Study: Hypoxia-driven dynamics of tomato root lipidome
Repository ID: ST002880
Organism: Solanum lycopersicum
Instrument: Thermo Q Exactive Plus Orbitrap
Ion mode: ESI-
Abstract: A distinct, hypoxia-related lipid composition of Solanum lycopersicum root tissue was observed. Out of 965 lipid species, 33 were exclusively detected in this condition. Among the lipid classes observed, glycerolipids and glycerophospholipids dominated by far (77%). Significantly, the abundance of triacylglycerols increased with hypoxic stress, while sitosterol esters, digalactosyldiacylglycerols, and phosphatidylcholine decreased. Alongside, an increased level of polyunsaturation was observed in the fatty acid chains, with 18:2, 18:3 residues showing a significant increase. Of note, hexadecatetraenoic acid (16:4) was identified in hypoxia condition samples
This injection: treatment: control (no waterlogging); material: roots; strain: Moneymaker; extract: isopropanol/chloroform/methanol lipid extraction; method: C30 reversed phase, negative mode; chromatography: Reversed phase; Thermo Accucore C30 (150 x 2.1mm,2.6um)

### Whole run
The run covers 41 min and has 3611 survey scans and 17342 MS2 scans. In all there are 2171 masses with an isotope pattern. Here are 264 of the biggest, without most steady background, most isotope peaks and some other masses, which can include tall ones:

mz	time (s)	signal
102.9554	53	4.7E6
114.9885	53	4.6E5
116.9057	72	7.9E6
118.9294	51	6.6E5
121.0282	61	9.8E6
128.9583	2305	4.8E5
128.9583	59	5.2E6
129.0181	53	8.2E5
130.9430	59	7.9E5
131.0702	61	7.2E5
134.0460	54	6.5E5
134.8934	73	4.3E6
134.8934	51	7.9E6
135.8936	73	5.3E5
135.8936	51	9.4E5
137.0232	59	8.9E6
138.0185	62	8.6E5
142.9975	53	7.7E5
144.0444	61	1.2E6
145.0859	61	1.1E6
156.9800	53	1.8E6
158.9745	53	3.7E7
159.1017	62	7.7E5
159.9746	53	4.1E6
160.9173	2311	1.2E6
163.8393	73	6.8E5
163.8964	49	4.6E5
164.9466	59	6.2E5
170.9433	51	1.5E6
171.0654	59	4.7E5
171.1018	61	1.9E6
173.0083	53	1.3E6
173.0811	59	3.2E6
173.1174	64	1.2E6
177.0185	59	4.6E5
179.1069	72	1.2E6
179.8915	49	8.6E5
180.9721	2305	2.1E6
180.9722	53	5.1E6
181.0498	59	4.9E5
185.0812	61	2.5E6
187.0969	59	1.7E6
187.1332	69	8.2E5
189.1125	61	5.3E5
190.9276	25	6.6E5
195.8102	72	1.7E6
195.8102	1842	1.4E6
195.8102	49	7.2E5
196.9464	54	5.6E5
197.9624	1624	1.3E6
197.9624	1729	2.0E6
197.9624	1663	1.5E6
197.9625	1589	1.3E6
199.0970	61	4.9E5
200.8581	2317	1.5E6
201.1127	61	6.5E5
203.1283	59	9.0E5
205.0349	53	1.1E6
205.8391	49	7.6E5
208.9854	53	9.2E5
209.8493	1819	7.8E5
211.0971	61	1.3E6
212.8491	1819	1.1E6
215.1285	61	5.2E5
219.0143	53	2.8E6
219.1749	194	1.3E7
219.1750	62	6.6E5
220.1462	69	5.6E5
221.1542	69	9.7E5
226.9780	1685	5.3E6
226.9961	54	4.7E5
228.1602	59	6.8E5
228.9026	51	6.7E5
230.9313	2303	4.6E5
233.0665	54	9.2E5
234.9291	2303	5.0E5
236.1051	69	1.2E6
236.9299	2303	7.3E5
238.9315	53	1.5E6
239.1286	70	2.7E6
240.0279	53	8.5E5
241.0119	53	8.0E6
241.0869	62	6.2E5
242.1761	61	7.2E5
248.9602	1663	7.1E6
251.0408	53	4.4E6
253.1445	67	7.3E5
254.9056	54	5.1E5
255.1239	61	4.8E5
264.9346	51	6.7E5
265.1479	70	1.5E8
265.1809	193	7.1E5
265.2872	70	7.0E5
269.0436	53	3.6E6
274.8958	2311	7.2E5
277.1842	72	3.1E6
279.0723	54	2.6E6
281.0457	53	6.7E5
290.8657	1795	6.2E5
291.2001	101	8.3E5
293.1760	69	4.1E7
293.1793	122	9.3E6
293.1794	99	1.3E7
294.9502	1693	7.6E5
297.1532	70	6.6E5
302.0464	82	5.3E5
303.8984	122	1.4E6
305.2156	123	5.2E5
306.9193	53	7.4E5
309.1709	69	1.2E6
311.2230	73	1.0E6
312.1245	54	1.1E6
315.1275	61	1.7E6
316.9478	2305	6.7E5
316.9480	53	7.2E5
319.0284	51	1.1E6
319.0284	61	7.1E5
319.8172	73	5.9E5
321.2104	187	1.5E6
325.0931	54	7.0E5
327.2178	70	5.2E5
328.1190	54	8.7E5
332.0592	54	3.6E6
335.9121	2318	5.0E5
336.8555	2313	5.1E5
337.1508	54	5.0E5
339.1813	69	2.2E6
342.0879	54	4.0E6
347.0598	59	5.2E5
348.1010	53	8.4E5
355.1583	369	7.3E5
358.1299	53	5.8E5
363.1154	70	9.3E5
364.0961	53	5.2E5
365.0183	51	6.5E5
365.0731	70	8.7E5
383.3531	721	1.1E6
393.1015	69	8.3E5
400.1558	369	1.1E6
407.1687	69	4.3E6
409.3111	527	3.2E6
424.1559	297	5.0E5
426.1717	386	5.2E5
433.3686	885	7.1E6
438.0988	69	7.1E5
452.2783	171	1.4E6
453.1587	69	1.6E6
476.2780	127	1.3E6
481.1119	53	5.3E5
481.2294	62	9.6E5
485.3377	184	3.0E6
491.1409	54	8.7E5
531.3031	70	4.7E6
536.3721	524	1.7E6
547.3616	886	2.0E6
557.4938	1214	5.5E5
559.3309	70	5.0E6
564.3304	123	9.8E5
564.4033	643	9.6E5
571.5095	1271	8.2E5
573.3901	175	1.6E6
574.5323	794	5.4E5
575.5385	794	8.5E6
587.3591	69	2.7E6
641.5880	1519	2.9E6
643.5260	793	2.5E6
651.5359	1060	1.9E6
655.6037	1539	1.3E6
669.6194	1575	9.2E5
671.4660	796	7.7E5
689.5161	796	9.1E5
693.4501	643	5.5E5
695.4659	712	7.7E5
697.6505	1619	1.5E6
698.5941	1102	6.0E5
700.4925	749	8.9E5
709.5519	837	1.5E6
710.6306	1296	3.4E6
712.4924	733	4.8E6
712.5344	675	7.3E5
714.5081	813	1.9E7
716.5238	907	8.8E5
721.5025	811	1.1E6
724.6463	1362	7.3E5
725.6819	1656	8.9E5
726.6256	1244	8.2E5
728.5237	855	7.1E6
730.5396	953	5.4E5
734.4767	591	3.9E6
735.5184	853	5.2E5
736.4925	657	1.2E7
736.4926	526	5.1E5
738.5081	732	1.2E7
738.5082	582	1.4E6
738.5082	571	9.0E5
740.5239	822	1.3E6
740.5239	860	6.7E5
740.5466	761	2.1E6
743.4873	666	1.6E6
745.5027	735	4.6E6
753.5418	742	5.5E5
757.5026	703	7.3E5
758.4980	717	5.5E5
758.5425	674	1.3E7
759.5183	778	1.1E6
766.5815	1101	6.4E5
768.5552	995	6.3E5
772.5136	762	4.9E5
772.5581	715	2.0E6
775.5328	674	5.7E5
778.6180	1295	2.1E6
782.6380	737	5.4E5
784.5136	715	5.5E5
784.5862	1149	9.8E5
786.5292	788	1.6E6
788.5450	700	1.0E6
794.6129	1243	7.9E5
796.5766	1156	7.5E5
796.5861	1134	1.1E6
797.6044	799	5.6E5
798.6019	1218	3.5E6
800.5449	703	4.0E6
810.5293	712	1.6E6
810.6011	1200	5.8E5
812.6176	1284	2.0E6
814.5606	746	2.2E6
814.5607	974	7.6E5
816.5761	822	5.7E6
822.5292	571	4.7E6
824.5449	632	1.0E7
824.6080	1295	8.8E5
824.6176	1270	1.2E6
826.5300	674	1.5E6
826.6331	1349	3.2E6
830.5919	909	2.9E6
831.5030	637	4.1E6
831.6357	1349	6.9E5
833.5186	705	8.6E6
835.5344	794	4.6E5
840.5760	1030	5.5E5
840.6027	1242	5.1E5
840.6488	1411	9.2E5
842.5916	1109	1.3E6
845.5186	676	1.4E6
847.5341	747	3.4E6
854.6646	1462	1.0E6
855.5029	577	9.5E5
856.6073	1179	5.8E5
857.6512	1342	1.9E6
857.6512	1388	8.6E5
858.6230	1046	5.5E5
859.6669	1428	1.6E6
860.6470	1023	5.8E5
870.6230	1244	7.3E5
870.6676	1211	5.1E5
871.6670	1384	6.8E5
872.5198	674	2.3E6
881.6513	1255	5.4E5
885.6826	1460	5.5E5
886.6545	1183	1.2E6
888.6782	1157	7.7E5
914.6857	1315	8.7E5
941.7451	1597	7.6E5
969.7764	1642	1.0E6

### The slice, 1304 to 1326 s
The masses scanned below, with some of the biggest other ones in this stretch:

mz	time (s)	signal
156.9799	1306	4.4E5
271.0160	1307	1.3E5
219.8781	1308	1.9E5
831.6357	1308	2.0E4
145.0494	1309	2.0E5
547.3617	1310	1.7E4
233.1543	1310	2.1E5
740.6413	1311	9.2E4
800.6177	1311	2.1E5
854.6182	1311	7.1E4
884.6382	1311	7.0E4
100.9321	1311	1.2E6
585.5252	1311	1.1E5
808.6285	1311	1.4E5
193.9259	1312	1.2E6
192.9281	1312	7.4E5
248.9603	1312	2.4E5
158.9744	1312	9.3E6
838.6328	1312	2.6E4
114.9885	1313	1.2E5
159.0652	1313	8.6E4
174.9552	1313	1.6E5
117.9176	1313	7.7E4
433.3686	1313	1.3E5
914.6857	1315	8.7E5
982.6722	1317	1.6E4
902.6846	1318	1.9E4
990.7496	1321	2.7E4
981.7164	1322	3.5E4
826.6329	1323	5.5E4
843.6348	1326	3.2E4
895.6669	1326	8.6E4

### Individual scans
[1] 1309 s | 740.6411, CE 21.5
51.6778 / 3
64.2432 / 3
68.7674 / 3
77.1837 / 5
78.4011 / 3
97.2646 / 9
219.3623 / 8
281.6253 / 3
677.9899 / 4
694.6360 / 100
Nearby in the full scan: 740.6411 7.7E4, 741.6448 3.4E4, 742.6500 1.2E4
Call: Ion formula C44H86NO7-; adduct and structure open. A better scan would help confirm this. Confidence 0.97.
Fragment ions:
- 694.6360: C43H84NO5-

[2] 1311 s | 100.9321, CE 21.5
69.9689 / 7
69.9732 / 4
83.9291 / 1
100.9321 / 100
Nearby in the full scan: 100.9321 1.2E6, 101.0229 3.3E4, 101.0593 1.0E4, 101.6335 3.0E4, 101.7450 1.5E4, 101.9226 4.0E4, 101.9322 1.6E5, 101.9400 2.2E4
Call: Reads as inorganic or metal-containing ion. A better scan would help confirm this. Confidence 0.78.

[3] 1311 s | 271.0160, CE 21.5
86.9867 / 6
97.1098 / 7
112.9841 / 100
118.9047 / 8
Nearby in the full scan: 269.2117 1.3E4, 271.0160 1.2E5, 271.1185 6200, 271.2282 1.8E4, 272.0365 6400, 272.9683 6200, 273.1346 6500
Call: Reads as inorganic or metal-containing ion. Confidence 0.65.

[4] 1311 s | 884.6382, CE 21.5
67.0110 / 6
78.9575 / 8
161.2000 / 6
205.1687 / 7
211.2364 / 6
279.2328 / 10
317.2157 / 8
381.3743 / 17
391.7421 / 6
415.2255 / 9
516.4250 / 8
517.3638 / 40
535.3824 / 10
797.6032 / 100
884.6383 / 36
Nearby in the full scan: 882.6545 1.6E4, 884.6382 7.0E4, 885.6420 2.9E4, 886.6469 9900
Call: Ion formula C49H91NO10P-; adduct and structure open.

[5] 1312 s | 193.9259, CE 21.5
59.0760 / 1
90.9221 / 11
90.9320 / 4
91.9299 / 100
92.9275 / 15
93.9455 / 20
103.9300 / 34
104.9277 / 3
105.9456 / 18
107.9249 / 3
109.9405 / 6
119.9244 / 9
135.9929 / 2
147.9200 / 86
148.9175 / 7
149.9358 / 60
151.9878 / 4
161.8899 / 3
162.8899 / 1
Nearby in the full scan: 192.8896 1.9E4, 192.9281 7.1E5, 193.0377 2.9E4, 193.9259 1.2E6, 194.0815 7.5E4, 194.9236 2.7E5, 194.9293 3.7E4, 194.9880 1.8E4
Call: Reads as inorganic or metal-containing ion. Confidence 0.80.

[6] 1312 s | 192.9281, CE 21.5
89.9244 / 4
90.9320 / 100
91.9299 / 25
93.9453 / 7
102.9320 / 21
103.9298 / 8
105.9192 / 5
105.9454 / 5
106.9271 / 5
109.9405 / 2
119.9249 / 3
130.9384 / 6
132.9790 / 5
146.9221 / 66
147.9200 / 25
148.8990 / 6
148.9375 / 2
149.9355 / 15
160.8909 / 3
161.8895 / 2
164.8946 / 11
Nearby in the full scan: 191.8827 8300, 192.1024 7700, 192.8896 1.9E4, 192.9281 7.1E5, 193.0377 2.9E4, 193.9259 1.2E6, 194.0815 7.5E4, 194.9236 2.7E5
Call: Reads as inorganic or metal-containing ion. Confidence 0.80.

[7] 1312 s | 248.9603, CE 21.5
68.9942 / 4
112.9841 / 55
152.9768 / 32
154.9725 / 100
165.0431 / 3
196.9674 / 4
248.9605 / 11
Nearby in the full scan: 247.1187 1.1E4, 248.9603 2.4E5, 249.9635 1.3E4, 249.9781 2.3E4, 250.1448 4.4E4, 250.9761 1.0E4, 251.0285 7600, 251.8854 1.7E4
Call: Reads as inorganic or metal-containing ion. Confidence 0.80.

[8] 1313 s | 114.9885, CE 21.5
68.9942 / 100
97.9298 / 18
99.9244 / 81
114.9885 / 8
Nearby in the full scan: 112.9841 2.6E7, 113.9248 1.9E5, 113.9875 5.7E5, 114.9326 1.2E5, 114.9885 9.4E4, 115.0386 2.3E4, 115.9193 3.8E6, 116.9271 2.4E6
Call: Reads as inorganic or metal-containing ion. A better scan would help confirm this. Confidence 0.78. The spectrum may be mixed.

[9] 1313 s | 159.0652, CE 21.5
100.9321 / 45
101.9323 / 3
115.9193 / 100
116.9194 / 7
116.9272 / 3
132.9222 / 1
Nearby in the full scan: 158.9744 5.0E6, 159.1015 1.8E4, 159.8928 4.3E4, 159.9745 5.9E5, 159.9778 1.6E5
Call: Reads as inorganic or metal-containing ion. Confidence 0.80. The spectrum may be mixed.

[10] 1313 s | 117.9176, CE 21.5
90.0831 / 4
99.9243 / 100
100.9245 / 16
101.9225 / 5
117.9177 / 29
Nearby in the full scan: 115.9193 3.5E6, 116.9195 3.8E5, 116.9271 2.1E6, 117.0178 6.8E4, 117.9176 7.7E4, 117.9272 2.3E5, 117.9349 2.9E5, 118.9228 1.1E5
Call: Reads as inorganic or metal-containing ion. A better scan would help confirm this. Confidence 0.77. The spectrum may be mixed.

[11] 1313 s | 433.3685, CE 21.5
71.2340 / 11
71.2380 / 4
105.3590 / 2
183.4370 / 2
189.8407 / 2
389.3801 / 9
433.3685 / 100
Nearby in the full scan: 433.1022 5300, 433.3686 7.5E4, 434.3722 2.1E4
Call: Ion formula C28H49O3-; adduct and structure open. A better scan would help confirm this.

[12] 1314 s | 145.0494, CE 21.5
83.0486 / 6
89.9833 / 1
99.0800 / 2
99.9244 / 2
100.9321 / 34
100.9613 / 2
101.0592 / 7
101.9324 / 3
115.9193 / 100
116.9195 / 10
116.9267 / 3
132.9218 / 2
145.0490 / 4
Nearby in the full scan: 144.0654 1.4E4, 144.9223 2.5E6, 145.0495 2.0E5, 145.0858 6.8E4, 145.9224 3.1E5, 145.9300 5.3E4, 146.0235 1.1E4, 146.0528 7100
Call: Reads as inorganic or metal-containing ion. Confidence 0.80. The spectrum may be mixed.

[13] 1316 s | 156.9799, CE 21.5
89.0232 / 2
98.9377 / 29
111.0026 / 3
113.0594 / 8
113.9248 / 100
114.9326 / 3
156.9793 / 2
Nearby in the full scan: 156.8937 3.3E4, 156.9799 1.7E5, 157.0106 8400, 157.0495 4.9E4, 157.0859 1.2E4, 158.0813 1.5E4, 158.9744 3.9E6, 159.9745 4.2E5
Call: Reads as inorganic or metal-containing ion. Confidence 0.80.

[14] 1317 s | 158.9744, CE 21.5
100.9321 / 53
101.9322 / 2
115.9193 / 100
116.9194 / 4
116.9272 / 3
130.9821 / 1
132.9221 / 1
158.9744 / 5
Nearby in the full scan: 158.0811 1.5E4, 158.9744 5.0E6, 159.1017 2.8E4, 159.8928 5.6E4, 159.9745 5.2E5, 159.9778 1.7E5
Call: Reads as inorganic or metal-containing ion. Confidence 0.80.

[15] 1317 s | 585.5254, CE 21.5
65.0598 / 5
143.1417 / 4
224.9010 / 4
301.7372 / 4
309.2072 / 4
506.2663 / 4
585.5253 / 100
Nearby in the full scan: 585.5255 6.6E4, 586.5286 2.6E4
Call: Tentative composition C39H69O3-. A better scan would help confirm this.

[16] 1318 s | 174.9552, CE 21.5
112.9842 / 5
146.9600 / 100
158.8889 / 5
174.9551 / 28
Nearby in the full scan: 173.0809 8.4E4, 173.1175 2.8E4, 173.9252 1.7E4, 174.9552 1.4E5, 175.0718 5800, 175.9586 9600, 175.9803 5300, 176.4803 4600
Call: Tentative composition C4ClN2O4-. Confidence 0.50.
Possible structures for C4HClN2O4 [M-H]- (probability):
- 0.13 1-chloro-1,3-diazinane-2,4,5,6-tetrone, O=C1NC(=O)N(Cl)C(=O)C1=O
- 0.03 O=C1NC(=O)C(=O)N(Cl)C1=O (in silico)
- 0.84 something else
Fragment ions:
- 146.9600: C3ClN2O3-
- 174.9551: C4ClN2O4- (precursor)

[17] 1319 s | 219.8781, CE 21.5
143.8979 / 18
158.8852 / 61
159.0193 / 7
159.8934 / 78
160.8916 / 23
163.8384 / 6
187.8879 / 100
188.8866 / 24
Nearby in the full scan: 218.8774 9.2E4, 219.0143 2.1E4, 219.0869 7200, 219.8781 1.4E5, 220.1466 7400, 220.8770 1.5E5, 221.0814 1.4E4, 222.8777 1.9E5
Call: Reads as inorganic or metal-containing ion. Confidence 0.80.

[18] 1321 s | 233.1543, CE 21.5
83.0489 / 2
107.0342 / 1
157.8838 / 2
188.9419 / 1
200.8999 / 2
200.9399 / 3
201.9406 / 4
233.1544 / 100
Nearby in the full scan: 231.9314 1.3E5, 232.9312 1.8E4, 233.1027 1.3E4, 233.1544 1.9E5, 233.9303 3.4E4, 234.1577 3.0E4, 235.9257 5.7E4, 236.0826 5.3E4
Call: Reads as inorganic or metal-containing ion. A better scan would help confirm this. Confidence 0.78.

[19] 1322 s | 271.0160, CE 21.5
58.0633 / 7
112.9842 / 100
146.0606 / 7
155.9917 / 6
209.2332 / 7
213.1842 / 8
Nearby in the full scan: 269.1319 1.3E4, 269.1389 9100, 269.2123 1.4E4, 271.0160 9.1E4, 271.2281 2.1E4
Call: Reads as inorganic or metal-containing ion. A better scan would help confirm this. Confidence 0.78.

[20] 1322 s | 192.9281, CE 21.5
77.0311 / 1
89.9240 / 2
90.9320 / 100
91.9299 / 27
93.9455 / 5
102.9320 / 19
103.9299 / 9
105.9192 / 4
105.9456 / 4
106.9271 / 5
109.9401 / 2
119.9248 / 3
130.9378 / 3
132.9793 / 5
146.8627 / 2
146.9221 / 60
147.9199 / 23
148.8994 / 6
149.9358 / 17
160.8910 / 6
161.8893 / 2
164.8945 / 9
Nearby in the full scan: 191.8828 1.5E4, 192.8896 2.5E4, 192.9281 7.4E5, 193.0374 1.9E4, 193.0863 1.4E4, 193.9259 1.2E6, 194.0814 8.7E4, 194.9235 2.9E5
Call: Reads as inorganic or metal-containing ion. Confidence 0.80.

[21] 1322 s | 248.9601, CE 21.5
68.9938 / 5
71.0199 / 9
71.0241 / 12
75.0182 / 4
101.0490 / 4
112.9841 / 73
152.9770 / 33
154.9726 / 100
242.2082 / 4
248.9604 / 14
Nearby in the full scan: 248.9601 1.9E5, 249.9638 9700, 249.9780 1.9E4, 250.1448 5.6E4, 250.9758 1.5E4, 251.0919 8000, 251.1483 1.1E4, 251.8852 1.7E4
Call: Reads as inorganic or metal-containing ion. Confidence 0.80.

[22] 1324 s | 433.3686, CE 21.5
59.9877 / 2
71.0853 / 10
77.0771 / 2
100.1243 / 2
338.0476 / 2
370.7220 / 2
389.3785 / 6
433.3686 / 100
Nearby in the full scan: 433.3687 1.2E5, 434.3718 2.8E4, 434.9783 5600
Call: Ion formula C28H49O3-; adduct and structure open. A better scan would help confirm this.

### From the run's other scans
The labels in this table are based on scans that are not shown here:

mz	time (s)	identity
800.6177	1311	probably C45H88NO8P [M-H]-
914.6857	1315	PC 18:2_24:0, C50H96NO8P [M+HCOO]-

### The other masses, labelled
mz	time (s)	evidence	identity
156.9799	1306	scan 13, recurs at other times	probably an inorganic or metal-containing ion (perhaps background, or a peak's tail)
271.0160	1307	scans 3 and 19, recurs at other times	probably an inorganic or metal-containing ion (perhaps background, or a peak's tail)
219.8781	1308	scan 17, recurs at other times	probably an inorganic or metal-containing ion (perhaps background, or a peak's tail)
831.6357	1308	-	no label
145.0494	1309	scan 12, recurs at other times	probably an inorganic or metal-containing ion (perhaps background, or a peak's tail)
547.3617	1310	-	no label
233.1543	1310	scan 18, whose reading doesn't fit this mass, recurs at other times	no label (perhaps background, or a peak's tail)
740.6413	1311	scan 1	probably C44H86NO7-
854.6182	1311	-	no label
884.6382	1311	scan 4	probably C49H91NO10P-
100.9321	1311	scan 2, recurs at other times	probably an inorganic or metal-containing ion (perhaps background, or a peak's tail)
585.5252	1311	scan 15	tentatively C39H69O3-
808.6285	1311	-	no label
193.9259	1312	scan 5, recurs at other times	probably an inorganic or metal-containing ion (perhaps background, or a peak's tail)
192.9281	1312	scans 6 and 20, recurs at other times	probably an inorganic or metal-containing ion (perhaps background, or a peak's tail)
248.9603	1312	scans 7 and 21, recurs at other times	probably an inorganic or metal-containing ion (perhaps background, or a peak's tail)
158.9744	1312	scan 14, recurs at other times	probably an inorganic or metal-containing ion (perhaps background, or a peak's tail)
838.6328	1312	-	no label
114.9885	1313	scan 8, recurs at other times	probably an inorganic or metal-containing ion (perhaps background, or a peak's tail)
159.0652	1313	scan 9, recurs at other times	probably an inorganic or metal-containing ion (perhaps background, or a peak's tail)
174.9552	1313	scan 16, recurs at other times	tentatively C4ClN2O4- (perhaps background, or a peak's tail)
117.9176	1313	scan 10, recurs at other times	probably an inorganic or metal-containing ion (perhaps background, or a peak's tail)
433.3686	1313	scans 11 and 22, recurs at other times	probably C28H49O3- (perhaps background, or a peak's tail)
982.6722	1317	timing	probably [M+HCOO+HCOONa]- of the molecule that gives 914.6857 (PC 18:2_24:0)
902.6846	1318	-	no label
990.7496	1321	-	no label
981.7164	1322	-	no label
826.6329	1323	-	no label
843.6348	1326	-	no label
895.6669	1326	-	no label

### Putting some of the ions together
- At 1315 s, 2 masses probably come from one molecule, PC 18:2_24:0 (C50H96NO8P): 914.6857 [M+HCOO]- and 982.6722 [M+HCOO+HCOONa]-.